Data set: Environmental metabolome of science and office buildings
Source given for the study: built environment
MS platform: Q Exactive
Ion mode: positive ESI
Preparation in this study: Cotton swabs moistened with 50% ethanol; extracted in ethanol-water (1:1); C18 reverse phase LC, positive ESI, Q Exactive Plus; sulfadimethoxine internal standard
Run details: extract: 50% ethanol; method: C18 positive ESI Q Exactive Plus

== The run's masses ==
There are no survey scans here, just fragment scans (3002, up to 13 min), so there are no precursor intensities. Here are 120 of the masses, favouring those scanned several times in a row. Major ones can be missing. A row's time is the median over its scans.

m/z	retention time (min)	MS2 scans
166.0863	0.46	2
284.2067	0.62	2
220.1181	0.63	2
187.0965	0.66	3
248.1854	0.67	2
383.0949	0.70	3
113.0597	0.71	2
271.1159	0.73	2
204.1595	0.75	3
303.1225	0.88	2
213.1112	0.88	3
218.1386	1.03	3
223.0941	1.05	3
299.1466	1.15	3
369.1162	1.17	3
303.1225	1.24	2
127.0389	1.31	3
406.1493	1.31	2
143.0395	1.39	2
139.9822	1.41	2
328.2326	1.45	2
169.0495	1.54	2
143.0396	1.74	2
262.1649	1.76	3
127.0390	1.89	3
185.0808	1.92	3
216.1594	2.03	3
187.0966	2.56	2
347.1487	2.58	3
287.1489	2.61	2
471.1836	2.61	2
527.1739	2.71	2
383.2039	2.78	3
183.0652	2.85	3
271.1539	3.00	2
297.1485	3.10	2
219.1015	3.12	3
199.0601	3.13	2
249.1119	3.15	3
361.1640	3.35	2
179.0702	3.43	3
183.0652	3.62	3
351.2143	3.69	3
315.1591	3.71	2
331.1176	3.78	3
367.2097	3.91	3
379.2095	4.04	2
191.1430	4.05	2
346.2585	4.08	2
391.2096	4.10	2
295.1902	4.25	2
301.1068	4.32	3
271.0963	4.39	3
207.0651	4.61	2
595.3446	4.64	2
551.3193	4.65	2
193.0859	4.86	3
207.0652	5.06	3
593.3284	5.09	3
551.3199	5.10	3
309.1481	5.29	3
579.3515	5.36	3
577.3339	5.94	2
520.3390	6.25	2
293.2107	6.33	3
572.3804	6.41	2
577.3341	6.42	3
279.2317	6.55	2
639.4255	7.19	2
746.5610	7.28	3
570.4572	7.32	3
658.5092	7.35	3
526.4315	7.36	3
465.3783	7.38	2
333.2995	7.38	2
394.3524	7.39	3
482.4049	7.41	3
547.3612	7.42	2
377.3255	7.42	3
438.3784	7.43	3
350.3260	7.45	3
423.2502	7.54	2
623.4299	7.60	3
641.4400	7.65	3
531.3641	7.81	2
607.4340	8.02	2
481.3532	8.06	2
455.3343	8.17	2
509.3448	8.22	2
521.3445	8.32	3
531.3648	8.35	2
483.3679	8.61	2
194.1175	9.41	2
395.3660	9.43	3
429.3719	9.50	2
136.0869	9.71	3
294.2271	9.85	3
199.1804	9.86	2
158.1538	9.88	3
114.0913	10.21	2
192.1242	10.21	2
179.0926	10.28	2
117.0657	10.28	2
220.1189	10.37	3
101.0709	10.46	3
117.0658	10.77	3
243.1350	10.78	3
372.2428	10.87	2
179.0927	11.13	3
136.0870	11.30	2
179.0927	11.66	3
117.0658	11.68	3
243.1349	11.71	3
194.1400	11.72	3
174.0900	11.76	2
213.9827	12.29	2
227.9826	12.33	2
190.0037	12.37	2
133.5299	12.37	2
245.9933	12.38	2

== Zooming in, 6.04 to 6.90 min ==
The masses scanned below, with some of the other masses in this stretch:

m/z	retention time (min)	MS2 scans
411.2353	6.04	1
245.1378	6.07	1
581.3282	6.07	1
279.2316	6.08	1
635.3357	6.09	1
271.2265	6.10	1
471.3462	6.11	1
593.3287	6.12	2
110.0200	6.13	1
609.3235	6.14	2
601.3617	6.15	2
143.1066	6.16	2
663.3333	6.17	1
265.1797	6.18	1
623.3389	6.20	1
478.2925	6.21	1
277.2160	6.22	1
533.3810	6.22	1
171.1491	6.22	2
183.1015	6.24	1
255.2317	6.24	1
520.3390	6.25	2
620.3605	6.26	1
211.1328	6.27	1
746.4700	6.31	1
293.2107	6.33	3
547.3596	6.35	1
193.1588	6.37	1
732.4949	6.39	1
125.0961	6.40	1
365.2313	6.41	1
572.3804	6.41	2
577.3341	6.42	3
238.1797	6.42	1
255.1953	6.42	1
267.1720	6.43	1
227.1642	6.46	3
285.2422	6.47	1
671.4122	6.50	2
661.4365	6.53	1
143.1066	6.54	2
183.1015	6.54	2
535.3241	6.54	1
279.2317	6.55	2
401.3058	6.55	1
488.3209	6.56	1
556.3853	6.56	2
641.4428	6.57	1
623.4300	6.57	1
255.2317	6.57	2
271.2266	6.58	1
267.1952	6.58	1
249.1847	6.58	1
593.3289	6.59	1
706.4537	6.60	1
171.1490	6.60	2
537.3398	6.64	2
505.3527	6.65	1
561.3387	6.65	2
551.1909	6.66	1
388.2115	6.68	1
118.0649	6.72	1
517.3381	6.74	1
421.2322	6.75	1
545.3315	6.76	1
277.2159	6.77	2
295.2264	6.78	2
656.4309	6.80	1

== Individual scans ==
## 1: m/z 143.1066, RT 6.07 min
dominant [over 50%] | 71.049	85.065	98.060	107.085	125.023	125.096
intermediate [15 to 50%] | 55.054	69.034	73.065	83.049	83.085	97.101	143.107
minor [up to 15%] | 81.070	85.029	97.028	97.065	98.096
Ion formula C8H15O2+; adduct and structure open.
Peaks: m/z 143.107 precursor | m/z 107.085 C8H11+ (loss of 2 H2O) | m/z 97.101 C7H13+ (loss of CH2O2) | m/z 97.065 C6H9O+ (loss of C2H6O) | m/z 85.065 C5H9O+ (loss of C3H6O) | m/z 85.029 C4H5O2+ (loss of C4H10) | m/z 83.085 C6H11+ (loss of C2H4O2) | m/z 83.049 C5H7O+ (loss of C3H8O) | m/z 81.070 C6H9+ (loss of C2H6O2) | m/z 73.065 C4H9O+ (loss of C4H6O) | m/z 71.049 C4H7O+ (loss of C4H8O) | m/z 69.034 C4H5O+ (loss of C4H10O) | m/z 55.054 C4H7+ (loss of C4H8O2)

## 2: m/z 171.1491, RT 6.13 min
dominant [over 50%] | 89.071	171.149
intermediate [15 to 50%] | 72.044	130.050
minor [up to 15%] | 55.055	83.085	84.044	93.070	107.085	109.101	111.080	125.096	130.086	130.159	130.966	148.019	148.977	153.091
Ion C9H19N2O+, likely [M+H]+ of C9H18N2O; structure open.
Chance of each structure for C9H18N2O [M+H]+: 3-Cyclohexyl-1,1-dimethylurea, CN(C)C(=O)NC1CCCCC1, p=0.14 | not listed, p=0.86
Peaks: m/z 171.149 precursor | m/z 107.085 C8H11+ | m/z 93.070 C7H9+ | m/z 89.071 C3H9N2O+ (loss of C6H10) | m/z 84.044 C4H6NO+ (loss of C5H13N) | m/z 83.085 C6H11+ (loss of C3H8N2O) | m/z 72.044 C3H6NO+ (loss of C6H13N) | m/z 55.055 C4H7+ (loss of C5H12N2O)

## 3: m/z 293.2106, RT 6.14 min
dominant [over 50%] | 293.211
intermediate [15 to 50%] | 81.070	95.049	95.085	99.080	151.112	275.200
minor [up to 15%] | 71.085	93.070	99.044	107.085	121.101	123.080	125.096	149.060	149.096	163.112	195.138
Ion formula C18H29O3+; adduct and structure open.
Peaks: m/z 293.211 precursor | m/z 275.200 C18H27O2+ (loss of H2O) | m/z 195.138 C12H19O2+ (loss of C6H10O) | m/z 163.112 C11H15O+ (loss of C7H14O2) | m/z 151.112 C10H15O+ (loss of C8H14O2) | m/z 149.096 C10H13O+ (loss of C8H16O2) | m/z 149.060 C9H9O2+ (loss of C9H20O) | m/z 123.080 C8H11O+ (loss of C10H18O2) | m/z 107.085 C8H11+ (loss of C10H18O3) | m/z 99.080 C6H11O+ (loss of C12H18O2) | m/z 99.044 C5H7O2+ (loss of C13H22O) | m/z 95.085 C7H11+ (loss of C11H18O3) | m/z 95.049 C6H7O+ (loss of C12H22O2) | m/z 93.070 C7H9+ | m/z 81.070 C6H9+ | m/z 71.085 C5H11+

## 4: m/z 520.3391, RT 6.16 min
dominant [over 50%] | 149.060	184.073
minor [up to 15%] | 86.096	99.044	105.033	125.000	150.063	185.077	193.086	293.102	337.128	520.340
Ion C26H51NO7P+, likely [M+H]+ of C26H50NO7P; structure open. Class: Glycerophospholipids.
Peaks: m/z 520.340 precursor | m/z 193.086 C11H13O3+ | m/z 184.073 C5H15NO4P+ | m/z 149.060 C9H9O2+ | m/z 105.033 C7H5O+ | m/z 86.096 C5H12N+

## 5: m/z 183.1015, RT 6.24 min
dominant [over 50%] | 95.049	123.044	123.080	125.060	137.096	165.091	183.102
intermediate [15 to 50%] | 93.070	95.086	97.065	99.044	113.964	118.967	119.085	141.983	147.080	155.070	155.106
Ion formula C10H15O3+; adduct and structure open.
Peaks: m/z 183.102 precursor | m/z 165.091 C10H13O2+ (loss of H2O) | m/z 155.106 C9H15O2+ (loss of CO) | m/z 155.070 C8H11O3+ (loss of C2H4) | m/z 147.080 C10H11O+ (loss of 2 H2O) | m/z 137.096 C9H13O+ (loss of CH2O2) | m/z 125.060 C7H9O2+ (loss of C3H6O) | m/z 123.080 C8H11O+ (loss of C2H4O2) | m/z 123.044 C7H7O2+ (loss of C3H8O) | m/z 119.085 C9H11+ (loss of CH2O2 + H2O) | m/z 99.044 C5H7O2+ (loss of C5H8O) | m/z 97.065 C6H9O+ (loss of C4H6O2) | m/z 95.086 C7H11+ (loss of C3H4O3) | m/z 95.049 C6H7O+ (loss of C4H8O2) | m/z 93.070 C7H9+ (loss of C3H6O3)

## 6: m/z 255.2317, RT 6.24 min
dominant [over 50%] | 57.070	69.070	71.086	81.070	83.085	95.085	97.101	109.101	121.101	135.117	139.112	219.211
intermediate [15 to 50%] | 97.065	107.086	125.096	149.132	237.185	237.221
Ion formula C16H31O2+; adduct and structure open.
Peaks: m/z 237.221 C16H29O+ (loss of H2O) | m/z 219.211 C16H27+ (loss of 2 H2O) | m/z 139.112 C9H15O+ (loss of C7H16O) | m/z 135.117 C10H15+ | m/z 109.101 C8H13+ (loss of C8H18O2) | m/z 107.086 C8H11+ | m/z 97.101 C7H13+ (loss of C9H18O2) | m/z 97.065 C6H9O+ (loss of C10H22O) | m/z 95.085 C7H11+ (loss of C9H20O2) | m/z 83.085 C6H11+ (loss of C10H20O2) | m/z 81.070 C6H9+ (loss of C10H22O2) | m/z 71.086 C5H11+ (loss of C11H20O2) | m/z 69.070 C5H9+ (loss of C11H22O2) | m/z 57.070 C4H9+ (loss of C12H22O2)

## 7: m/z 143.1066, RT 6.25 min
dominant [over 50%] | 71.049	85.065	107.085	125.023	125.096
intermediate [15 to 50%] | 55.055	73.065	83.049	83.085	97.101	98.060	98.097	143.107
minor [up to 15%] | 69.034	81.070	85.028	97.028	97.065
Ion formula C8H15O2+; adduct and structure open.
Peaks: m/z 143.107 precursor | m/z 107.085 C8H11+ (loss of 2 H2O) | m/z 97.101 C7H13+ (loss of CH2O2) | m/z 97.065 C6H9O+ (loss of C2H6O) | m/z 85.065 C5H9O+ (loss of C3H6O) | m/z 85.028 C4H5O2+ (loss of C4H10) | m/z 83.085 C6H11+ (loss of C2H4O2) | m/z 83.049 C5H7O+ (loss of C3H8O) | m/z 81.070 C6H9+ (loss of C2H6O2) | m/z 73.065 C4H9O+ (loss of C4H6O) | m/z 71.049 C4H7O+ (loss of C4H8O) | m/z 69.034 C4H5O+ (loss of C4H10O) | m/z 55.055 C4H7+ (loss of C4H8O2)

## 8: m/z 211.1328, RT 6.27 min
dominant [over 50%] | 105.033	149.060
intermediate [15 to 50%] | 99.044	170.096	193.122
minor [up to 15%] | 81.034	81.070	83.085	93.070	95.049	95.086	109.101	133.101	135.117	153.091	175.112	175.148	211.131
Ion C12H19O3+, likely [M+H]+ of C12H18O3; structure open.
Peaks: m/z 211.131 precursor | m/z 193.122 C12H17O2+ (loss of H2O) | m/z 175.112 C12H15O+ (loss of 2 H2O) | m/z 153.091 C9H13O2+ (loss of C3H6O) | m/z 149.060 C9H9O2+ | m/z 135.117 C10H15+ (loss of C2H4O3) | m/z 133.101 C10H13+ (loss of C2H6O3) | m/z 109.101 C8H13+ (loss of C4H6O3) | m/z 105.033 C7H5O+ | m/z 99.044 C5H7O2+ (loss of C7H12O) | m/z 95.086 C7H11+ (loss of C5H8O3) | m/z 95.049 C6H7O+ (loss of C6H12O2) | m/z 93.070 C7H9+ (loss of C5H10O3) | m/z 83.085 C6H11+ (loss of C6H8O3) | m/z 81.070 C6H9+ (loss of C6H10O3) | m/z 81.034 C5H5O+ (loss of C7H14O2)

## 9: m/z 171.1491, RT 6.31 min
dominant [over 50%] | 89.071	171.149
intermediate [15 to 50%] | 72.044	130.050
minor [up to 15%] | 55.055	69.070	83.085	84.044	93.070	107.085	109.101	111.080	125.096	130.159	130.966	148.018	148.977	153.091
Ion C9H19N2O+, likely [M+H]+ of C9H18N2O; structure open.
Chance of each structure for C9H18N2O [M+H]+: 3-Cyclohexyl-1,1-dimethylurea, CN(C)C(=O)NC1CCCCC1, p=0.14 | not listed, p=0.86
Peaks: m/z 171.149 precursor | m/z 107.085 C8H11+ | m/z 89.071 C3H9N2O+ (loss of C6H10) | m/z 84.044 C4H6NO+ (loss of C5H13N) | m/z 83.085 C6H11+ (loss of C3H8N2O) | m/z 72.044 C3H6NO+ (loss of C6H13N) | m/z 55.055 C4H7+ (loss of C5H12N2O)

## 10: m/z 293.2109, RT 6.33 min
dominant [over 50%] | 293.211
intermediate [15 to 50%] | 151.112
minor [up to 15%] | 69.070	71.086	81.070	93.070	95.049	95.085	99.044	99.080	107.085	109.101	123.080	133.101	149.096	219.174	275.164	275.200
Ion formula C18H29O3+; adduct and structure open.
Peaks: m/z 293.211 precursor | m/z 275.200 C18H27O2+ (loss of H2O) | m/z 219.174 C15H23O+ (loss of C3H6O2) | m/z 151.112 C10H15O+ (loss of C8H14O2) | m/z 149.096 C10H13O+ (loss of C8H16O2) | m/z 133.101 C10H13+ (loss of C8H16O3) | m/z 123.080 C8H11O+ (loss of C10H18O2) | m/z 109.101 C8H13+ (loss of C10H16O3) | m/z 107.085 C8H11+ (loss of C10H18O3) | m/z 99.080 C6H11O+ (loss of C12H18O2) | m/z 99.044 C5H7O2+ (loss of C13H22O) | m/z 95.085 C7H11+ (loss of C11H18O3) | m/z 95.049 C6H7O+ (loss of C12H22O2) | m/z 93.070 C7H9+ | m/z 81.070 C6H9+ | m/z 71.086 C5H11+ | m/z 69.070 C5H9+

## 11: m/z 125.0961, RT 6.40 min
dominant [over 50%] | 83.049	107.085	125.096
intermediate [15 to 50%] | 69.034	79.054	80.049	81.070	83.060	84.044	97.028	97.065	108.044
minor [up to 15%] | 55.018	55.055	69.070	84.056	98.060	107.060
Ion formula C8H13O+; adduct and structure open.
Peaks: m/z 107.085 C8H11+ (loss of H2O) | m/z 97.065 C6H9O+ (loss of C2H4) | m/z 83.049 C5H7O+ (loss of C3H6) | m/z 81.070 C6H9+ (loss of C2H4O) | m/z 79.054 C6H7+ (loss of C2H6O) | m/z 69.070 C5H9+ (loss of C3H4O) | m/z 69.034 C4H5O+ (loss of C4H8) | m/z 55.055 C4H7+ (loss of C4H6O) | m/z 55.018 C3H3O+ (loss of C5H10)

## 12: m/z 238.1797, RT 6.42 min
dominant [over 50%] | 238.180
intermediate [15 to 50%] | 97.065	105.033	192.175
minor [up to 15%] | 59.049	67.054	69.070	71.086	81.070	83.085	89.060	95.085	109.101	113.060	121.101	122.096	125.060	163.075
Ion formula C14H24NO2+; adduct and structure open.
Peaks: m/z 238.180 precursor | m/z 192.175 C13H22N+ (loss of CH2O2) | m/z 125.060 C7H9O2+ (loss of C7H15N) | m/z 122.096 C8H12N+ (loss of C6H12O2) | m/z 113.060 C6H9O2+ (loss of C8H15N) | m/z 109.101 C8H13+ (loss of C6H11NO2) | m/z 105.033 C7H5O+ | m/z 97.065 C6H9O+ (loss of C8H15NO) | m/z 95.085 C7H11+ (loss of C7H13NO2) | m/z 83.085 C6H11+ (loss of C8H13NO2) | m/z 81.070 C6H9+ (loss of C8H15NO2) | m/z 71.086 C5H11+ (loss of C9H13NO2) | m/z 69.070 C5H9+ (loss of C9H15NO2) | m/z 67.054 C5H7+ (loss of C9H17NO2) | m/z 59.049 C3H7O+ (loss of C11H17NO)

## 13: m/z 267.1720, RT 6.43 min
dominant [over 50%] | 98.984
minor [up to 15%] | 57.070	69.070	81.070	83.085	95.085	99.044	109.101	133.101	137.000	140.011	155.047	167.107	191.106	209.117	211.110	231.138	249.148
Ion C12H28O4P+, likely [M+H]+ of C12H27O4P; structure open.
Peaks: m/z 211.110 C8H20O4P+ (loss of C4H8) | m/z 155.047 C4H12O4P+ (loss of C8H16) | m/z 133.101 C10H13+ | m/z 109.101 C8H13+ | m/z 98.984 H4O4P+ (loss of C12H24) | m/z 95.085 C7H11+ | m/z 83.085 C6H11+ | m/z 81.070 C6H9+ | m/z 69.070 C5H9+ | m/z 57.070 C4H9+

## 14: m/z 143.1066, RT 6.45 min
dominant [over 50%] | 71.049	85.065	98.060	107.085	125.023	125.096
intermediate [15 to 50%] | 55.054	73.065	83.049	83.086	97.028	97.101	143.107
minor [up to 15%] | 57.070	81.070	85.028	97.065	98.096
Ion formula C8H15O2+; adduct and structure open.
Peaks: m/z 143.107 precursor | m/z 107.085 C8H11+ (loss of 2 H2O) | m/z 97.101 C7H13+ (loss of CH2O2) | m/z 97.065 C6H9O+ (loss of C2H6O) | m/z 85.065 C5H9O+ (loss of C3H6O) | m/z 85.028 C4H5O2+ (loss of C4H10) | m/z 83.086 C6H11+ (loss of C2H4O2) | m/z 83.049 C5H7O+ (loss of C3H8O) | m/z 81.070 C6H9+ (loss of C2H6O2) | m/z 73.065 C4H9O+ (loss of C4H6O) | m/z 71.049 C4H7O+ (loss of C4H8O) | m/z 57.070 C4H9+ (loss of C4H6O2) | m/z 55.054 C4H7+ (loss of C4H8O2)

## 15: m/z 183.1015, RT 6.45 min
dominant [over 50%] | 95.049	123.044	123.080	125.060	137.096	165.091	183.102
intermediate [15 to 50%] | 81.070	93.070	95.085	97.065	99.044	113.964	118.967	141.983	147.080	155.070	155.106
Ion formula C10H15O3+; adduct and structure open.
Peaks: m/z 183.102 precursor | m/z 165.091 C10H13O2+ (loss of H2O) | m/z 155.106 C9H15O2+ (loss of CO) | m/z 155.070 C8H11O3+ (loss of C2H4) | m/z 147.080 C10H11O+ (loss of 2 H2O) | m/z 137.096 C9H13O+ (loss of CH2O2) | m/z 125.060 C7H9O2+ (loss of C3H6O) | m/z 123.080 C8H11O+ (loss of C2H4O2) | m/z 123.044 C7H7O2+ (loss of C3H8O) | m/z 99.044 C5H7O2+ (loss of C5H8O) | m/z 97.065 C6H9O+ (loss of C4H6O2) | m/z 95.085 C7H11+ (loss of C3H4O3) | m/z 95.049 C6H7O+ (loss of C4H8O2) | m/z 93.070 C7H9+ (loss of C3H6O3) | m/z 81.070 C6H9+ (loss of C4H6O3)

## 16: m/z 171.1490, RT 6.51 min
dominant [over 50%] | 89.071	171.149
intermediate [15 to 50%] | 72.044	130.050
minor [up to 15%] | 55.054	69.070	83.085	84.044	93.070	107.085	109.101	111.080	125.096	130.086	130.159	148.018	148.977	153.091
Ion C9H19N2O+, likely [M+H]+ of C9H18N2O; structure open.
Chance of each structure for C9H18N2O [M+H]+: 3-Cyclohexyl-1,1-dimethylurea, CN(C)C(=O)NC1CCCCC1, p=0.14 | not listed, p=0.86
Peaks: m/z 171.149 precursor | m/z 111.080 C7H11O+ (loss of C2H8N2) | m/z 107.085 C8H11+ | m/z 89.071 C3H9N2O+ (loss of C6H10) | m/z 84.044 C4H6NO+ (loss of C5H13N) | m/z 83.085 C6H11+ (loss of C3H8N2O) | m/z 72.044 C3H6NO+ (loss of C6H13N) | m/z 55.054 C4H7+ (loss of C5H12N2O)

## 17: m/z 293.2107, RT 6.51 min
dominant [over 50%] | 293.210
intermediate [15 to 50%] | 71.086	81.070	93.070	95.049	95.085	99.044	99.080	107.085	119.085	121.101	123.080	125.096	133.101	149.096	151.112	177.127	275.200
Ion formula C18H29O3+; adduct and structure open. Class: Fatty Acyls.
Peaks: m/z 293.210 precursor | m/z 275.200 C18H27O2+ (loss of H2O) | m/z 177.127 C12H17O+ (loss of C6H12O2) | m/z 151.112 C10H15O+ (loss of C8H14O2) | m/z 149.096 C10H13O+ (loss of C8H16O2) | m/z 133.101 C10H13+ (loss of C8H16O3) | m/z 123.080 C8H11O+ (loss of C10H18O2) | m/z 119.085 C9H11+ (loss of C9H18O3) | m/z 107.085 C8H11+ (loss of C10H18O3) | m/z 99.080 C6H11O+ (loss of C12H18O2) | m/z 99.044 C5H7O2+ (loss of C13H22O) | m/z 95.085 C7H11+ (loss of C11H18O3) | m/z 95.049 C6H7O+ (loss of C12H22O2) | m/z 93.070 C7H9+ | m/z 81.070 C6H9+ | m/z 71.086 C5H11+

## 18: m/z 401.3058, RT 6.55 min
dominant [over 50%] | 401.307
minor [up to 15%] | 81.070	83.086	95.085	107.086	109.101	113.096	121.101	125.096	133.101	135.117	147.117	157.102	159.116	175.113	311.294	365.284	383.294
Tentative composition C26H41O3+.
Chance of each structure for C26H40O3 [M+H]+: Inecalcitol, CC(CC#CC(C)(C)O)C1CCC2C(=CC=C3CC(O)CC(O)C3)CCCC21C, p=0.21 | CCC(=O)CCC(C)C1CCC2C3C(=O)C=C4CC(O)CCC4(C)C3CCC12C (in silico), p=0.05 | CC(=O)C(C)CC(C)C1CCC2C3C(=O)CC4CC(=O)CCC4(C)C3CCC12C, p=0.05 | CC=C1C(=O)C2C(CCC3(C)C(C(C)CCC=O)CCC23)C2(C)CCC(O)CC12, p=0.04 | not listed, p=0.65
Peaks: m/z 401.307 precursor | m/z 383.294 C26H39O2+ (loss of H2O) | m/z 365.284 C26H37O+ (loss of 2 H2O) | m/z 175.113 C12H15O+ | m/z 159.116 C12H15+ | m/z 157.102 C12H13+ | m/z 147.117 C11H15+ | m/z 135.117 C10H15+ | m/z 133.101 C10H13+ | m/z 113.096 C7H13O+ | m/z 109.101 C8H13+ | m/z 107.086 C8H11+ | m/z 95.085 C7H11+ | m/z 83.086 C6H11+ | m/z 81.070 C6H9+

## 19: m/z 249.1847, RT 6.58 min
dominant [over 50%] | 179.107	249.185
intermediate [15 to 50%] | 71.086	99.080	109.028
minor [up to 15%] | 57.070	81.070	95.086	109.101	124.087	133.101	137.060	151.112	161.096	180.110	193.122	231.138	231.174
Ion formula C16H25O2+; adduct and structure open.
Peaks: m/z 249.185 precursor | m/z 231.174 C16H23O+ (loss of H2O) | m/z 193.122 C12H17O2+ (loss of C4H8) | m/z 179.107 C11H15O2+ (loss of C5H10) | m/z 161.096 C11H13O+ (loss of C5H12O) | m/z 151.112 C10H15O+ (loss of C6H10O) | m/z 137.060 C8H9O2+ (loss of C8H16) | m/z 133.101 C10H13+ (loss of C6H12O2) | m/z 109.101 C8H13+ (loss of C8H12O2) | m/z 109.028 C6H5O2+ (loss of C10H20) | m/z 99.080 C6H11O+ (loss of C10H14O) | m/z 95.086 C7H11+ (loss of C9H14O2) | m/z 81.070 C6H9+ (loss of C10H16O2) | m/z 71.086 C5H11+ (loss of C11H14O2) | m/z 57.070 C4H9+ (loss of C12H16O2)

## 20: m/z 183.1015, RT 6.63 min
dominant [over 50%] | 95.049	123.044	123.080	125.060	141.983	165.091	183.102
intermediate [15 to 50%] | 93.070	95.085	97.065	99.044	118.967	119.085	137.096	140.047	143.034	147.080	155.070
Ion formula C10H15O3+; adduct and structure open.
Peaks: m/z 183.102 precursor | m/z 165.091 C10H13O2+ (loss of H2O) | m/z 155.070 C8H11O3+ (loss of C2H4) | m/z 147.080 C10H11O+ (loss of 2 H2O) | m/z 140.047 C7H8O3+• | m/z 137.096 C9H13O+ (loss of CH2O2) | m/z 125.060 C7H9O2+ (loss of C3H6O) | m/z 123.080 C8H11O+ (loss of C2H4O2) | m/z 123.044 C7H7O2+ (loss of C3H8O) | m/z 119.085 C9H11+ (loss of CH2O2 + H2O) | m/z 99.044 C5H7O2+ (loss of C5H8O) | m/z 97.065 C6H9O+ (loss of C4H6O2) | m/z 95.085 C7H11+ (loss of C3H4O3) | m/z 95.049 C6H7O+ (loss of C4H8O2) | m/z 93.070 C7H9+ (loss of C3H6O3)

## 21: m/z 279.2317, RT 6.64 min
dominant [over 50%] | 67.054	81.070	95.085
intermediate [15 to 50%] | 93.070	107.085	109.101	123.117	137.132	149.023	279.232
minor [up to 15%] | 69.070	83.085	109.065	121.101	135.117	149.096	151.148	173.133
Ion formula C18H31O2+; adduct and structure open.
Peaks: m/z 279.232 precursor | m/z 151.148 C11H19+ (loss of C7H12O2) | m/z 149.096 C10H13O+ (loss of C8H18O) | m/z 137.132 C10H17+ (loss of C8H14O2) | m/z 135.117 C10H15+ (loss of C8H16O2) | m/z 123.117 C9H15+ (loss of C9H16O2) | m/z 109.101 C8H13+ (loss of C10H18O2) | m/z 109.065 C7H9O+ (loss of C11H22O) | m/z 107.085 C8H11+ (loss of C10H20O2) | m/z 95.085 C7H11+ (loss of C11H20O2) | m/z 93.070 C7H9+ (loss of C11H22O2) | m/z 83.085 C6H11+ (loss of C12H20O2) | m/z 81.070 C6H9+ (loss of C12H22O2) | m/z 69.070 C5H9+ | m/z 67.054 C5H7+

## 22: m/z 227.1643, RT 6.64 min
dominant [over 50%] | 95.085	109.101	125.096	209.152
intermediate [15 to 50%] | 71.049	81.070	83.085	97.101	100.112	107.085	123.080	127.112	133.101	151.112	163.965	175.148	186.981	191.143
Ion formula C13H23O3+; adduct and structure open.
Peaks: m/z 191.143 C13H19O+ (loss of 2 H2O) | m/z 151.112 C10H15O+ (loss of C3H8O2) | m/z 133.101 C10H13+ | m/z 127.112 C8H15O+ (loss of C5H8O2) | m/z 123.080 C8H11O+ (loss of C5H12O2) | m/z 109.101 C8H13+ (loss of C5H10O3) | m/z 107.085 C8H11+ (loss of C5H12O3) | m/z 97.101 C7H13+ (loss of C6H10O3) | m/z 95.085 C7H11+ (loss of C6H12O3) | m/z 83.085 C6H11+ (loss of C7H12O3) | m/z 81.070 C6H9+ (loss of C7H14O3) | m/z 71.049 C4H7O+ (loss of C9H16O2)

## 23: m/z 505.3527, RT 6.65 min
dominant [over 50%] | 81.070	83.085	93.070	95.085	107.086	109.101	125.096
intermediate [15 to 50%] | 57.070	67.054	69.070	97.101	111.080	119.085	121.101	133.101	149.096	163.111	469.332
Tentative composition C30H49O6+. This ion alone may not settle the call.
Peaks: m/z 469.332 C30H45O4+ (loss of 2 H2O) | m/z 163.111 C11H15O+ | m/z 149.096 C10H13O+ | m/z 133.101 C10H13+ | m/z 119.085 C9H11+ | m/z 111.080 C7H11O+ | m/z 109.101 C8H13+ | m/z 107.086 C8H11+ | m/z 97.101 C7H13+ | m/z 95.085 C7H11+ | m/z 93.070 C7H9+ | m/z 83.085 C6H11+ | m/z 81.070 C6H9+ | m/z 69.070 C5H9+ | m/z 67.054 C5H7+ | m/z 57.070 C4H9+

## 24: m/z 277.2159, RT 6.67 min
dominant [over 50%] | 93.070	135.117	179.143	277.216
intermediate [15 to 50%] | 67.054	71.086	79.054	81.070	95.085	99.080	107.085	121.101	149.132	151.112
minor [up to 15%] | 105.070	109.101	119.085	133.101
Ion formula C18H29O2+; adduct and structure open.
Peaks: m/z 277.216 precursor | m/z 179.143 C12H19O+ (loss of C6H10O) | m/z 151.112 C10H15O+ (loss of C8H14O) | m/z 149.132 C11H17+ (loss of C7H12O2) | m/z 135.117 C10H15+ (loss of C8H14O2) | m/z 133.101 C10H13+ (loss of C8H16O2) | m/z 119.085 C9H11+ (loss of C9H18O2) | m/z 109.101 C8H13+ (loss of C10H16O2) | m/z 107.085 C8H11+ (loss of C10H18O2) | m/z 105.070 C8H9+ (loss of C10H20O2) | m/z 99.080 C6H11O+ (loss of C12H18O) | m/z 95.085 C7H11+ (loss of C11H18O2) | m/z 93.070 C7H9+ (loss of C11H20O2) | m/z 81.070 C6H9+ (loss of C12H20O2) | m/z 79.054 C6H7+ (loss of C12H22O2) | m/z 71.086 C5H11+ | m/z 67.054 C5H7+

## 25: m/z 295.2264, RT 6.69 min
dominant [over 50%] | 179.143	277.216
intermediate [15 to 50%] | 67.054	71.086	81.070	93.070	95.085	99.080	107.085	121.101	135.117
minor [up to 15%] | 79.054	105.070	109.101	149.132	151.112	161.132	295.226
Ion C18H31O3+, likely [M+H]+ of C18H30O3; structure open.
Peaks: m/z 295.226 precursor | m/z 277.216 C18H29O2+ (loss of H2O) | m/z 179.143 C12H19O+ (loss of C6H12O2) | m/z 161.132 C12H17+ (loss of C6H14O3) | m/z 151.112 C10H15O+ (loss of C8H16O2) | m/z 149.132 C11H17+ (loss of C7H14O3) | m/z 135.117 C10H15+ (loss of C8H16O3) | m/z 109.101 C8H13+ (loss of C10H18O3) | m/z 107.085 C8H11+ (loss of C10H20O3) | m/z 105.070 C8H9+ (loss of C10H22O3) | m/z 99.080 C6H11O+ (loss of C12H20O2) | m/z 95.085 C7H11+ | m/z 93.070 C7H9+ | m/z 81.070 C6H9+ | m/z 79.054 C6H7+ | m/z 71.086 C5H11+ | m/z 67.054 C5H7+

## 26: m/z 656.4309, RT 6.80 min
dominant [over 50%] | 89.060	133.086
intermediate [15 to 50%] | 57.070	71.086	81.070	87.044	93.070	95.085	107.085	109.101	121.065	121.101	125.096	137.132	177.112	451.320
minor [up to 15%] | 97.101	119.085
Small ions: 137.132 C10H17+, 133.086 C6H13O3+, 121.065 C8H9O+, 119.085 C9H11+, 109.101 C8H13+, 107.085 C8H11+, 97.101 C7H13+, 95.085 C7H11+, 93.070 C7H9+, 89.060 C4H9O2+, 87.044 C4H7O2+, 81.070 C6H9+, 71.086 C5H11+, 57.070 C4H9+. Possible markers: 133.086 (polyethylene glycol unit), 89.060 (polyethylene glycol unit).

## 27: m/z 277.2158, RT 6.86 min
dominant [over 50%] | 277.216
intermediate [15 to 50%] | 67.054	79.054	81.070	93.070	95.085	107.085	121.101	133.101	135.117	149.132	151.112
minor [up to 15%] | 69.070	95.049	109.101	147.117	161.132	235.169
Elutes with scan 25, and together they fit one molecule, C18H30O3, as [M+H]+ there and [M+H-H2O]+ here. So this ion is probably C18H29O2+.
Peaks: m/z 277.216 precursor | m/z 235.169 C15H23O2+ (loss of C3H6) | m/z 161.132 C12H17+ (loss of C6H12O2) | m/z 151.112 C10H15O+ (loss of C8H14O) | m/z 149.132 C11H17+ (loss of C7H12O2) | m/z 147.117 C11H15+ (loss of C7H14O2) | m/z 135.117 C10H15+ (loss of C8H14O2) | m/z 133.101 C10H13+ (loss of C8H16O2) | m/z 109.101 C8H13+ (loss of C10H16O2) | m/z 107.085 C8H11+ (loss of C10H18O2) | m/z 95.085 C7H11+ (loss of C11H18O2) | m/z 95.049 C6H7O+ (loss of C12H22O) | m/z 93.070 C7H9+ (loss of C11H20O2) | m/z 81.070 C6H9+ (loss of C12H20O2) | m/z 79.054 C6H7+ (loss of C12H22O2) | m/z 69.070 C5H9+ | m/z 67.054 C5H7+

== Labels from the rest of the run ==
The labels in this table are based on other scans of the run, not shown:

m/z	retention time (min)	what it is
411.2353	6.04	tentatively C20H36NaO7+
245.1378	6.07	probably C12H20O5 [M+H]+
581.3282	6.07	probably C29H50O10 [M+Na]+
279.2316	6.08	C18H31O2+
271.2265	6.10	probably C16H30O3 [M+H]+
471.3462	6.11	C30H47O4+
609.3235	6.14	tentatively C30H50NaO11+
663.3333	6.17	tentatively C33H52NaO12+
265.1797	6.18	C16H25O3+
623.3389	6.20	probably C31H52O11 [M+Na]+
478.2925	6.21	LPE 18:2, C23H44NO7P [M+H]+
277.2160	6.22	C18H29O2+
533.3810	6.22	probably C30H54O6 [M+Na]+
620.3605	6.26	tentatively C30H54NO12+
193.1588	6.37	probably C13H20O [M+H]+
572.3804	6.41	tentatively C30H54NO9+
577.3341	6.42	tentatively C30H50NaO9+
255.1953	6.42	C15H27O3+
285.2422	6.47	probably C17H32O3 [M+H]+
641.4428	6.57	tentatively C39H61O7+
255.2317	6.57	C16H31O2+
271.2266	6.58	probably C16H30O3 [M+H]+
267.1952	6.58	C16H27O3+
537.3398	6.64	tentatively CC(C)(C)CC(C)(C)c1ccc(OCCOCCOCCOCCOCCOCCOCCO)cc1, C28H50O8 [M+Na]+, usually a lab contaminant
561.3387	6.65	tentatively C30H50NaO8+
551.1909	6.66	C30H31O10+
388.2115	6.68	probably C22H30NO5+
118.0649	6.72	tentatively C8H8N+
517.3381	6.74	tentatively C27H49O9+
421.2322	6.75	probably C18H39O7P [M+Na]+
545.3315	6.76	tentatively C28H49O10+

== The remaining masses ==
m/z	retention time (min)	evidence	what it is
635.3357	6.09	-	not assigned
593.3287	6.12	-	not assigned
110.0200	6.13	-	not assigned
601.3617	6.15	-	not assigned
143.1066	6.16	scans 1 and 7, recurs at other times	C8H15O2+ (perhaps background, or a peak's tail)
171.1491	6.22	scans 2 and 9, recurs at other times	probably C9H18N2O [M+H]+ (perhaps background, or a peak's tail)
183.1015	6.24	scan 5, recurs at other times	C10H15O3+ (perhaps background, or a peak's tail)
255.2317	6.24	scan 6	C16H31O2+
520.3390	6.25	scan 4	probably C26H50NO7P [M+H]+
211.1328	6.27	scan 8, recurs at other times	probably C12H18O3 [M+H]+ (perhaps background, or a peak's tail)
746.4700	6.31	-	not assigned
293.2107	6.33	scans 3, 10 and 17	C18H29O3+
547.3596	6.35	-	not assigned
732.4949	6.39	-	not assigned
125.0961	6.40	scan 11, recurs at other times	C8H13O+ (perhaps background, or a peak's tail)
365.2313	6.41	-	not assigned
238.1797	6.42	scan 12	C14H24NO2+
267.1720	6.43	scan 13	probably C12H27O4P [M+H]+
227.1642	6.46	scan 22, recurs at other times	C13H23O3+ (perhaps background, or a peak's tail)
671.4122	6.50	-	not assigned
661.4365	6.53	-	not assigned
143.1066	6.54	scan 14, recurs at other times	C8H15O2+ (perhaps background, or a peak's tail)
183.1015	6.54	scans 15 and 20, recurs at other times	C10H15O3+ (perhaps background, or a peak's tail)
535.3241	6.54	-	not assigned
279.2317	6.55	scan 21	C18H31O2+
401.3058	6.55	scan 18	tentatively C26H41O3+
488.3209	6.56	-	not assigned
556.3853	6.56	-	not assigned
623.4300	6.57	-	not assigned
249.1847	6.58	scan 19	C16H25O2+
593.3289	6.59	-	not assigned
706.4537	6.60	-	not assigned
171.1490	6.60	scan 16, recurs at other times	probably C9H18N2O [M+H]+ (perhaps background, or a peak's tail)
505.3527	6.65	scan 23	tentatively C30H49O6+
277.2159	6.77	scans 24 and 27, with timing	probably [M+H-H2O]+ of the molecule that gives 295.2264 (C18H30O3)
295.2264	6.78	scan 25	probably C18H30O3 [M+H]+
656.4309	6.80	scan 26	not assigned

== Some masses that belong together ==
- At 6.78 min, 2 masses probably come from one molecule, C18H30O3: 295.2264 [M+H]+ and 277.2159 [M+H-H2O]+.